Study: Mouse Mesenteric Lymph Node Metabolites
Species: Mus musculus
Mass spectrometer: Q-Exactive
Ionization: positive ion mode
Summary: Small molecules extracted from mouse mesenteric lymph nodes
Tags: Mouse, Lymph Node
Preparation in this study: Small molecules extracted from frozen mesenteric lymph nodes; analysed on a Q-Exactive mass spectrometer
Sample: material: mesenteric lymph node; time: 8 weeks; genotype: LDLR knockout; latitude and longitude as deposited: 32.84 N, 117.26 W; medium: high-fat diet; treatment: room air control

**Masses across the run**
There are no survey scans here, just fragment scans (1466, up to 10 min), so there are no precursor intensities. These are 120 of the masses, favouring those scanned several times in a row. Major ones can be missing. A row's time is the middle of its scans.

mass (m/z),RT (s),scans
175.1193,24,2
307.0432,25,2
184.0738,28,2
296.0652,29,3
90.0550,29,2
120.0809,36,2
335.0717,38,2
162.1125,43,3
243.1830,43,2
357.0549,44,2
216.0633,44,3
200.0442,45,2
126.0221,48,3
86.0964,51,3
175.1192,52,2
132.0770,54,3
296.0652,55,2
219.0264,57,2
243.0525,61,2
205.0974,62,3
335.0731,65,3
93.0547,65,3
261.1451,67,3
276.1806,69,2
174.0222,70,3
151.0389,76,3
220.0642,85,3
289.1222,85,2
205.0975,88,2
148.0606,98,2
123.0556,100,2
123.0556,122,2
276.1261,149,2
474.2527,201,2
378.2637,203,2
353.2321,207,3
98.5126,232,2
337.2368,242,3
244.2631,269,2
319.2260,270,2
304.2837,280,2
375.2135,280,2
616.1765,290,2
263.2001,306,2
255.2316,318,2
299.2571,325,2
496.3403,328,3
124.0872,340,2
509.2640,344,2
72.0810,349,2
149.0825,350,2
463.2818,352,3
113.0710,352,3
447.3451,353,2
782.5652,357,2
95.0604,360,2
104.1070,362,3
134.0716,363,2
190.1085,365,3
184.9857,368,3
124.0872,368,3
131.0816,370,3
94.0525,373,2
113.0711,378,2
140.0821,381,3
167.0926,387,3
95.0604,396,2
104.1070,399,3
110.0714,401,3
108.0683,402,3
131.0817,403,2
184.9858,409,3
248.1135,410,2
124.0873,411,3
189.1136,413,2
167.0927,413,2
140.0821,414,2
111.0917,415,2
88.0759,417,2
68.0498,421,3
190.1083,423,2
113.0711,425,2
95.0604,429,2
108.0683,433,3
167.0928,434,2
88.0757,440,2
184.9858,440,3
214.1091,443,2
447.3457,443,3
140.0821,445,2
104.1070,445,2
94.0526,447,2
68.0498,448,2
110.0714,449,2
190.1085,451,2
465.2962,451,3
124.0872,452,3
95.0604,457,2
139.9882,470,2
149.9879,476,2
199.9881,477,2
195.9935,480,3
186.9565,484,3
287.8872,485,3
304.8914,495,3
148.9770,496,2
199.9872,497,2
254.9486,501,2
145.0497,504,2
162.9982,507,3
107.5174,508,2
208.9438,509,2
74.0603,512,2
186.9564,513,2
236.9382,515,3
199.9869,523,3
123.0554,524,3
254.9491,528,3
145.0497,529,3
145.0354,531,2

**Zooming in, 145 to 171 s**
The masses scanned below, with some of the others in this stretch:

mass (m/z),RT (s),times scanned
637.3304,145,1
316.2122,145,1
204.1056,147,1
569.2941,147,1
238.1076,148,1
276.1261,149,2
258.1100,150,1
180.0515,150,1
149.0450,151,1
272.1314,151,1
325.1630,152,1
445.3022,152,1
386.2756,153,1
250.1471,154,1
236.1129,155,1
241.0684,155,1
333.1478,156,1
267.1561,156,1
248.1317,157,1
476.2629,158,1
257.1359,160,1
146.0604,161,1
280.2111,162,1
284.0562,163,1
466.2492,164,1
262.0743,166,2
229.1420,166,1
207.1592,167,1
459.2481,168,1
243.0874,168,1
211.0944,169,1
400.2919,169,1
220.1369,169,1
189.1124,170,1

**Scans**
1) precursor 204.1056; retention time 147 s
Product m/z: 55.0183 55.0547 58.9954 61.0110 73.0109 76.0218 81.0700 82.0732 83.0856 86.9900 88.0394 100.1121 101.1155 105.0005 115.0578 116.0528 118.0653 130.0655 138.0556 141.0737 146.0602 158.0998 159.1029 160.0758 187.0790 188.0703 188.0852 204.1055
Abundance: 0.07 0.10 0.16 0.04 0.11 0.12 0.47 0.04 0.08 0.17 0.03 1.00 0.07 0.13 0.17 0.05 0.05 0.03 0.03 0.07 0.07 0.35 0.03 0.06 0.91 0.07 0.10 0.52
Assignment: Assigned product ions: 187.0790 C9H15O2S+, 158.0998 C8H16NS+, 100.1121 C6H14N+, 81.0700 C6H9+. C9H18NO2S+; most likely C9H17NO2S as [M+H]+. No structure assigned. Confidence 0.99. Likely class: Carboxylic acids and derivatives.
Structure candidates for C9H17NO2S [M+H]+, most likely first: 2-pentyl-1,3-thiazolidine-4-carboxylic acid, CCCCCC1NC(C(=O)O)CS1 0.27 | 2-pentan-2-yl-1,3-thiazolidine-4-carboxylic acid, CCCC(C)C1NC(C(=O)O)CS1 0.12 | CC(C)CCC1NC(C(=O)O)CS1 (in silico) 0.04 | CCC(C)CC1NC(C(=O)O)CS1 (in silico) 0.03 | none of these 0.54

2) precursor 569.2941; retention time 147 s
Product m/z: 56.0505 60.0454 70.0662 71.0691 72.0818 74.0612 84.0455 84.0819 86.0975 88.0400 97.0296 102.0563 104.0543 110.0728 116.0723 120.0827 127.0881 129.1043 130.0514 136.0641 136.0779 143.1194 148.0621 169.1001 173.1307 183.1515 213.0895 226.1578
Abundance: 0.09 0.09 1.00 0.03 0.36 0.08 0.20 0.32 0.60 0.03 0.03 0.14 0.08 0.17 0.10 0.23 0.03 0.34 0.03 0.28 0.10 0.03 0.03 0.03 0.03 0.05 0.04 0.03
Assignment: Fragments with one fitting formula: 86.0975 C5H12N+, 84.0819 C5H10N+, 84.0455 C4H6NO+, 72.0818 C4H10N+, 70.0662 C4H8N+. Possible markers: 86.0975 (leucine or isoleucine immonium), 84.0819 (lysine or pipecolate immonium), 84.0455 (glutamate or glutamine fragment). Formula: undetermined. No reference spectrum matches.

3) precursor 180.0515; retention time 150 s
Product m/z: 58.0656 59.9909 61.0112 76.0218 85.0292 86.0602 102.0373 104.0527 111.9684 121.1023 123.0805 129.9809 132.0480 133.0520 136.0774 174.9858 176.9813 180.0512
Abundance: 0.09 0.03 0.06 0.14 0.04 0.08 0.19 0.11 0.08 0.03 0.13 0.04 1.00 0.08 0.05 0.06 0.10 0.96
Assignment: Mass differences fit CH4S to 132.0480. Assigned product ions: 132.0480 C5H10NOS+, 104.0527 C4H10NS+, 102.0373 C4H8NS+, 76.0218 C2H6NS+. Best ion formula, uncertain: C6H14NOS2+. Confidence 0.74.
Structure candidates for C6H13NOS2 [M+H]+, most likely first: N-ethyl-N-[methylsulfanyl(sulfinyl)methyl]ethanamine, CCN(CC)C(SC)=S=O 0.19 | none of these 0.81

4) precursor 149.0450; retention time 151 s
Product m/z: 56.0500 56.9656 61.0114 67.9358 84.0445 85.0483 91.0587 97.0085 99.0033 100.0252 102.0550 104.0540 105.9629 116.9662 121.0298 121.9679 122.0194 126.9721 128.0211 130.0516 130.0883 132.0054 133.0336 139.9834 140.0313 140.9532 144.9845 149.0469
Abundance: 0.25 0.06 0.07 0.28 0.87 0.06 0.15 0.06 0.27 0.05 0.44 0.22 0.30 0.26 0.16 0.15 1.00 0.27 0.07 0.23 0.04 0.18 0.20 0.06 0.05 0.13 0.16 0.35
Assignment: Fragments with one fitting formula: 84.0445 C4H6NO+, 56.0500 C3H6N+. Possible markers: 84.0445 (glutamate or glutamine fragment). Formula: undetermined. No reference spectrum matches.

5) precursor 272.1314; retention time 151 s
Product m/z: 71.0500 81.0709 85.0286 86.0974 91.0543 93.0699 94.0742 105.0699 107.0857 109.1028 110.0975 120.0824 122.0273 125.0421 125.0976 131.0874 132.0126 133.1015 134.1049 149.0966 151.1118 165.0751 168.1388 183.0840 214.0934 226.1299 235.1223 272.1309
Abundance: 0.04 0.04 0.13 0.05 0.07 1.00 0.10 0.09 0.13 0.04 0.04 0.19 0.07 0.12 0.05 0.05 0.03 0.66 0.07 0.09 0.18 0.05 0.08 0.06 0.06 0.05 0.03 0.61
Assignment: Fragment formulas: 151.1118 C10H15O+, 133.1015 C10H13+, 125.0421 C7H9S+, 107.0857 C8H11+, 93.0699 C7H9+, 85.0286 C4H5O2+. Best ion formula, uncertain: C13H22NO3S+. Confidence 0.78.

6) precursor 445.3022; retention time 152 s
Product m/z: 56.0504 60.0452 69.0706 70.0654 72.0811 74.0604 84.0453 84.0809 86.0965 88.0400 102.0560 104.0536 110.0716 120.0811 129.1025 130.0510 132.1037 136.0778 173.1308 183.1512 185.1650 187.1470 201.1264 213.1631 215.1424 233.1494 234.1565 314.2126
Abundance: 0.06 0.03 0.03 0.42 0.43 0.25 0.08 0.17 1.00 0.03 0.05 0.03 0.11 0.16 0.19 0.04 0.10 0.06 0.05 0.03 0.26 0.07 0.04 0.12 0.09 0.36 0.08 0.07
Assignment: Fragment formulas: 86.0965 C5H12N+, 72.0811 C4H10N+, 70.0654 C4H8N+. C21H41N4O6+; most likely C21H40N4O6 as [M+H]+. No structure assigned. Confidence 0.97.

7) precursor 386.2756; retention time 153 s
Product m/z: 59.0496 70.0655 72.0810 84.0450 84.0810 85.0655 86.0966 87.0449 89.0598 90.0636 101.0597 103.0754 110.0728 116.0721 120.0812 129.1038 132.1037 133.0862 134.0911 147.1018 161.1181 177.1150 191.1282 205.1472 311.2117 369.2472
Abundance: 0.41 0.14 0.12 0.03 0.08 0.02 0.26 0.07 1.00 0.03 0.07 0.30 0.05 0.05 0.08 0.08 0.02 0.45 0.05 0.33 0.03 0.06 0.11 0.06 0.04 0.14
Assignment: Fragments: 147.1018 C7H15O3+, 133.0862 C6H13O3+, 89.0598 C4H9O2+, 59.0496 C3H7O+. The ion is C17H40NO8+. Confidence 1.00. Likely class: Organooxygen compounds.

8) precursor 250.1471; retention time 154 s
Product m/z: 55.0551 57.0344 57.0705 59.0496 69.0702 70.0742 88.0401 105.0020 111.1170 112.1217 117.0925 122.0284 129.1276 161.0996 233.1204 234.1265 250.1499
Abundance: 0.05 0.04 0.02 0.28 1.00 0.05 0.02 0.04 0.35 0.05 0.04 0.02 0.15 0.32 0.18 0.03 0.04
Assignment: Fragment formulas: 161.0996 C8H17OS+, 111.1170 C8H15+, 69.0702 C5H9+. The ion is C11H24NO3S+. Confidence 1.00. Likely class: Carboxylic acids and derivatives.

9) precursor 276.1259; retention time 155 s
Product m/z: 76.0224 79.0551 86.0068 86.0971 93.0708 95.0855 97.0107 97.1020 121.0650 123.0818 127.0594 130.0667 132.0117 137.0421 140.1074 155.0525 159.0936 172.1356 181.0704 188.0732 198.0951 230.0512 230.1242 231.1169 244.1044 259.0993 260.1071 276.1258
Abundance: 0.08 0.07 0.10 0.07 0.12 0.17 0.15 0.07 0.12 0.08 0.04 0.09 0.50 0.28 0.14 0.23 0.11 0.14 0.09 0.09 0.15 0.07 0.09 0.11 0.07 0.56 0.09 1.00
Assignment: Assigned ions: 259.0993 C12H19O4S+, 155.0525 C8H11OS+, 137.0421 C8H9S+, 132.0117 C4H6NO2S+. C12H22NO4S+; most likely C12H21NO4S as [M+H]+. No structure assigned. Confidence 0.96. Likely class: Carboxylic acids and derivatives.
Structure candidates for C12H21NO4S [M+H]+, most likely first: COC(=O)CCCCCCC1NC(C(=O)O)CS1 (in silico) 0.16 | none of these 0.84

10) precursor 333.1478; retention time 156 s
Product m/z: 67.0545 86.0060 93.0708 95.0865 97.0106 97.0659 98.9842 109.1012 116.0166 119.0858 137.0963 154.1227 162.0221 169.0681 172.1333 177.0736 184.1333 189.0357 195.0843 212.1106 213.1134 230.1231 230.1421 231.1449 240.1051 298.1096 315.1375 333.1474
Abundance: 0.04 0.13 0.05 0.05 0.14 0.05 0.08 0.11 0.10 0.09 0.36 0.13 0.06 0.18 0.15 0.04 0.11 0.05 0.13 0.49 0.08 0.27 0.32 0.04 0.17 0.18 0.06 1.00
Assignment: Peaks explained: 298.1096 C14H20NO4S+, 212.1106 C11H18NOS+, 169.0681 C9H13OS+, 137.0963 C9H13O+. C14H25N2O5S+; most likely C14H24N2O5S as [M+H]+. No structure assigned. Confidence 0.91. Likely class: Carboxylic acids and derivatives.
Structure candidates for C14H24N2O5S [M+H]+, most likely first: O=C(O)CCCCCCCC1NC(C(=O)NCC(=O)O)CS1 (in silico) 0.17 | none of these 0.83

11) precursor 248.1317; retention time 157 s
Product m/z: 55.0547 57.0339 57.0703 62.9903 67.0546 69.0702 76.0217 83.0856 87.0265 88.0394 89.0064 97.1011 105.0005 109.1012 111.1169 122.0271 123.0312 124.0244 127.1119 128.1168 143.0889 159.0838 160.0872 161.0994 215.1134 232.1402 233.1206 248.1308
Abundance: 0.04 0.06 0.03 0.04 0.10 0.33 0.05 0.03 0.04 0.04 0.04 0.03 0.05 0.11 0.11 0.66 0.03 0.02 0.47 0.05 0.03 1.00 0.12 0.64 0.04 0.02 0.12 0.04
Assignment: Fragment formulas: 161.0994 C8H17OS+, 159.0838 C8H15OS+, 127.1119 C8H15O+, 122.0271 C3H8NO2S+, 109.1012 C8H13+, 69.0702 C5H9+. C11H22NO3S+; most likely C11H21NO3S as [M+H]+. No structure assigned. Confidence 0.94. Likely class: Carboxylic acids and derivatives.
Structure candidates for C11H21NO3S [M+H]+, most likely first: CCCCCC(=O)CCSCC(N)C(=O)O (in silico) 0.16 | none of these 0.84

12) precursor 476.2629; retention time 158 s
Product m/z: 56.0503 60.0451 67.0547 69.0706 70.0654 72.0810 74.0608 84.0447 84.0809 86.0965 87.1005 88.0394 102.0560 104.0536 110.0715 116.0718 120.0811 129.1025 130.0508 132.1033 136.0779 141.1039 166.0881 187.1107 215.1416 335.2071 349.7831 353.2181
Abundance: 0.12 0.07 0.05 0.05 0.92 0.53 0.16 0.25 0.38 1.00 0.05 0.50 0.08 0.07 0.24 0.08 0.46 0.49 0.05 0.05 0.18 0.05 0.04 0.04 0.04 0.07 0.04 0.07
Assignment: Fragments with one fitting formula: 120.0811 C8H10N+, 88.0394 C3H6NO2+, 86.0965 C5H12N+, 72.0810 C4H10N+, 70.0654 C4H8N+. Possible markers: 120.0811 (phenylalanine immonium), 86.0965 (leucine or isoleucine immonium), 70.0654 (proline immonium). Formula: undetermined. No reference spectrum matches.

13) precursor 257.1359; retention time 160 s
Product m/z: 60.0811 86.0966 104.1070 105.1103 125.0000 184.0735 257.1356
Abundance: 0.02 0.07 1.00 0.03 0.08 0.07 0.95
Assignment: Best ion formula, uncertain: C11H22NaO5+. This ion alone may not settle the call. Much of the strong signal is not assigned to this ion.

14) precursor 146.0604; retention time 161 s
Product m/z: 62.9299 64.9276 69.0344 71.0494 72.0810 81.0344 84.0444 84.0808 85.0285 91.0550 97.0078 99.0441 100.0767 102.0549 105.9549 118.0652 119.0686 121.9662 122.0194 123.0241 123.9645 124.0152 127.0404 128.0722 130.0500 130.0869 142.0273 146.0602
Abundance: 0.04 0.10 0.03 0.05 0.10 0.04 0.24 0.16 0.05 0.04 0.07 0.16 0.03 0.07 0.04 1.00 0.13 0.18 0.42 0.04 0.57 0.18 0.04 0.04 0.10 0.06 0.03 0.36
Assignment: Mass differences fit CO to 118.0652. Fragment formulas: 118.0652 C8H8N+, 91.0550 C7H7+. The ion is C9H8NO+. Much of the strong signal is not assigned to this ion.

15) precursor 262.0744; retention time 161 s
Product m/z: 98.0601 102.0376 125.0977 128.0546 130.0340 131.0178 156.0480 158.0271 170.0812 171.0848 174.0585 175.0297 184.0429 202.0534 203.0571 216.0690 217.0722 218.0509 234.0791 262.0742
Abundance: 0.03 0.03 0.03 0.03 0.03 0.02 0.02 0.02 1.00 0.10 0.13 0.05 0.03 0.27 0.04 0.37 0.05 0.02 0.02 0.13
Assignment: Fragments: 216.0690 C9H14NO3S+, 202.0534 C8H12NO3S+, 174.0585 C7H12NO2S+, 170.0812 C8H12NO3+. The ion is C10H16NO5S+. Confidence 0.97. Likely class: Carboxylic acids and derivatives.
Structure candidates for C10H17NO6S [M+H-H2O]+, most likely first: O=C(O)CCCC(NC(CCS)C(=O)O)C(=O)O 0.06 | CSCCC(NC(CCC(=O)O)C(=O)O)C(=O)O 0.04 | none of these 0.90

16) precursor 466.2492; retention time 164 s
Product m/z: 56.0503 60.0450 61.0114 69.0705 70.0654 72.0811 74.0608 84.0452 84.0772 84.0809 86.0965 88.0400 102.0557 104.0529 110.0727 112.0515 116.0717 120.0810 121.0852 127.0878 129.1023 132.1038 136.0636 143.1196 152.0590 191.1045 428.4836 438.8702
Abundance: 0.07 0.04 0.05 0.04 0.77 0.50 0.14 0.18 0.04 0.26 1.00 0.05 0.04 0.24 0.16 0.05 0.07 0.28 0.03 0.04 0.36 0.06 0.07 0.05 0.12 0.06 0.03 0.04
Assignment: Fragments with one fitting formula: 120.0810 C8H10N+, 86.0965 C5H12N+, 84.0809 C5H10N+, 72.0811 C4H10N+, 70.0654 C4H8N+. Possible markers: 120.0810 (phenylalanine immonium), 86.0965 (leucine or isoleucine immonium), 84.0809 (lysine or pipecolate immonium). Formula candidates: C30H32N3O2+ 0.31. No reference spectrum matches.

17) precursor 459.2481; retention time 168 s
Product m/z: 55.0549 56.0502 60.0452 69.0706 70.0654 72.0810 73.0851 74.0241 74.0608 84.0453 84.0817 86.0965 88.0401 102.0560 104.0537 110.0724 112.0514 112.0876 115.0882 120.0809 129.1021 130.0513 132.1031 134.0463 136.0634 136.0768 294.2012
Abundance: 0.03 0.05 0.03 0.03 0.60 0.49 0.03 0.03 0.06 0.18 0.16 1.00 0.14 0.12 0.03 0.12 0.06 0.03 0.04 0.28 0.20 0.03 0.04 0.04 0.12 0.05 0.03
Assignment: Fragments with one fitting formula: 120.0809 C8H10N+, 86.0965 C5H12N+, 84.0453 C4H6NO+, 72.0810 C4H10N+, 70.0654 C4H8N+. Possible markers: 120.0809 (phenylalanine immonium), 86.0965 (leucine or isoleucine immonium), 84.0453 (glutamate or glutamine fragment). Formula candidates: C25H35N2O6+ 0.18. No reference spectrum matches.

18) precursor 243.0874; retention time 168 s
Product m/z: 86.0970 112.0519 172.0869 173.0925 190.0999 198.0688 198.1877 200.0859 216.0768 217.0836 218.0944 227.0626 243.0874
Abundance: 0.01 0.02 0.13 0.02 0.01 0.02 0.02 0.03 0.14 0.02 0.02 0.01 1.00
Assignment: [M+H]+ of lumichrome (C12H10N4O2); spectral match. Cc1cc2nc3[nH]c(=O)[nH]c(=O)c3nc2cc1C. Class: Pteridines and derivatives.

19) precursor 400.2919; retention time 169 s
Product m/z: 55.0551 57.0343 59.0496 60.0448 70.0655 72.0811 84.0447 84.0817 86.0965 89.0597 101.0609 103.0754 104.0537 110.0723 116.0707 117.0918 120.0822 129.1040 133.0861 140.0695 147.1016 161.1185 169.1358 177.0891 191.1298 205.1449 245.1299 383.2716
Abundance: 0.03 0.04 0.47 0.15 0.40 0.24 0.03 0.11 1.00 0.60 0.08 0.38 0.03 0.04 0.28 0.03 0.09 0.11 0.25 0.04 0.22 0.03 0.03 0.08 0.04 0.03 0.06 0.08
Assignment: The ion is C18H42NO8+. Confidence 0.97. Likely class: Organooxygen compounds. A better scan would help confirm this.

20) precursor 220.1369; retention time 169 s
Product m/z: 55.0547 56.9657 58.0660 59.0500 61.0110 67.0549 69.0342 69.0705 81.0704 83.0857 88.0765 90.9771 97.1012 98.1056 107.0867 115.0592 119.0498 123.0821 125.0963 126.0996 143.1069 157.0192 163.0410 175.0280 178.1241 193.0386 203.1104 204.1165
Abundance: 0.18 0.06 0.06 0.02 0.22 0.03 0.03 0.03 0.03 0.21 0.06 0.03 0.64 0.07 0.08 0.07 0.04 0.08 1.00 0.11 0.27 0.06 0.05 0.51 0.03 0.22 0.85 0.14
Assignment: Peaks explained: 203.1104 C10H19O2S+, 125.0963 C8H13O+. The ion is C10H22NO2S+. Confidence 0.96.

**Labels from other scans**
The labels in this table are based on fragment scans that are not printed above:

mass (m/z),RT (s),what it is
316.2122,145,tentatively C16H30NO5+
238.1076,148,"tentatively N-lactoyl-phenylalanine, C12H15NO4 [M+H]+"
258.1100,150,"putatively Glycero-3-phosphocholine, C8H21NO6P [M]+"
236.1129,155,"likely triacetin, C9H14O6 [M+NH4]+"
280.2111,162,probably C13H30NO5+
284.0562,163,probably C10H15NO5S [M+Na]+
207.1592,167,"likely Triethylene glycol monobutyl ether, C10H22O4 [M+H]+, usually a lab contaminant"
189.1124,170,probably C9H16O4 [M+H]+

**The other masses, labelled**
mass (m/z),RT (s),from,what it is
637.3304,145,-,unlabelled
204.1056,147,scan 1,probably C9H17NO2S [M+H]+
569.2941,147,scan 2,unlabelled
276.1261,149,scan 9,probably C12H21NO4S [M+H]+
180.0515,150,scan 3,tentatively C6H14NOS2+
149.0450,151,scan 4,unlabelled
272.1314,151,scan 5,tentatively C13H22NO3S+
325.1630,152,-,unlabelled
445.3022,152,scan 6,probably C21H40N4O6 [M+H]+
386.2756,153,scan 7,C17H40NO8+
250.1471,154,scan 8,C11H24NO3S+
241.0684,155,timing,probably [M+Na]+ of the molecule that gives 236.1129 (likely triacetin)
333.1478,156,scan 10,probably C14H24N2O5S [M+H]+
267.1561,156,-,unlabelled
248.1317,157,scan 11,probably C11H21NO3S [M+H]+
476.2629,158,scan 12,unlabelled
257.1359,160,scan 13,tentatively C11H22NaO5+ (the spectrum may be mixed)
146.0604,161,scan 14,probably C9H8NO+ (the spectrum may be mixed)
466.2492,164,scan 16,unlabelled
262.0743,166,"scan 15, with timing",probably [M+H]+ of the molecule that gives 284.0562 (C10H15NO5S)
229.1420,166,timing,"probably [M+Na]+ of the molecule that gives 207.1592 (likely Triethylene glycol monobutyl ether), usually a lab contaminant"
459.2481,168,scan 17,unlabelled
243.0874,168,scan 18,"putatively lumichrome, C12H10N4O2 [M+H]+"
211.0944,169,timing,probably [M+Na]+ of the molecule that gives 189.1124 (C9H16O4)
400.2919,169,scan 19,probably C18H42NO8+
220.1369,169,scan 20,C10H22NO2S+

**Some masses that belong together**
- At 155 s, 2 masses probably come from one molecule, likely triacetin (C9H14O6): 236.1129 [M+NH4]+ and 241.0684 [M+Na]+.
- At 163 s, 2 masses probably come from one molecule, C10H15NO5S: 284.0562 [M+Na]+ and 262.0743 [M+H]+.
- At 167 s, 2 masses probably come from one molecule, likely Triethylene glycol monobutyl ether (C10H22O4), usually a lab contaminant: 207.1592 [M+H]+ and 229.1420 [M+Na]+.
- At 170 s, 2 masses probably come from one molecule, C9H16O4: 189.1124 [M+H]+ and 211.0944 [M+Na]+.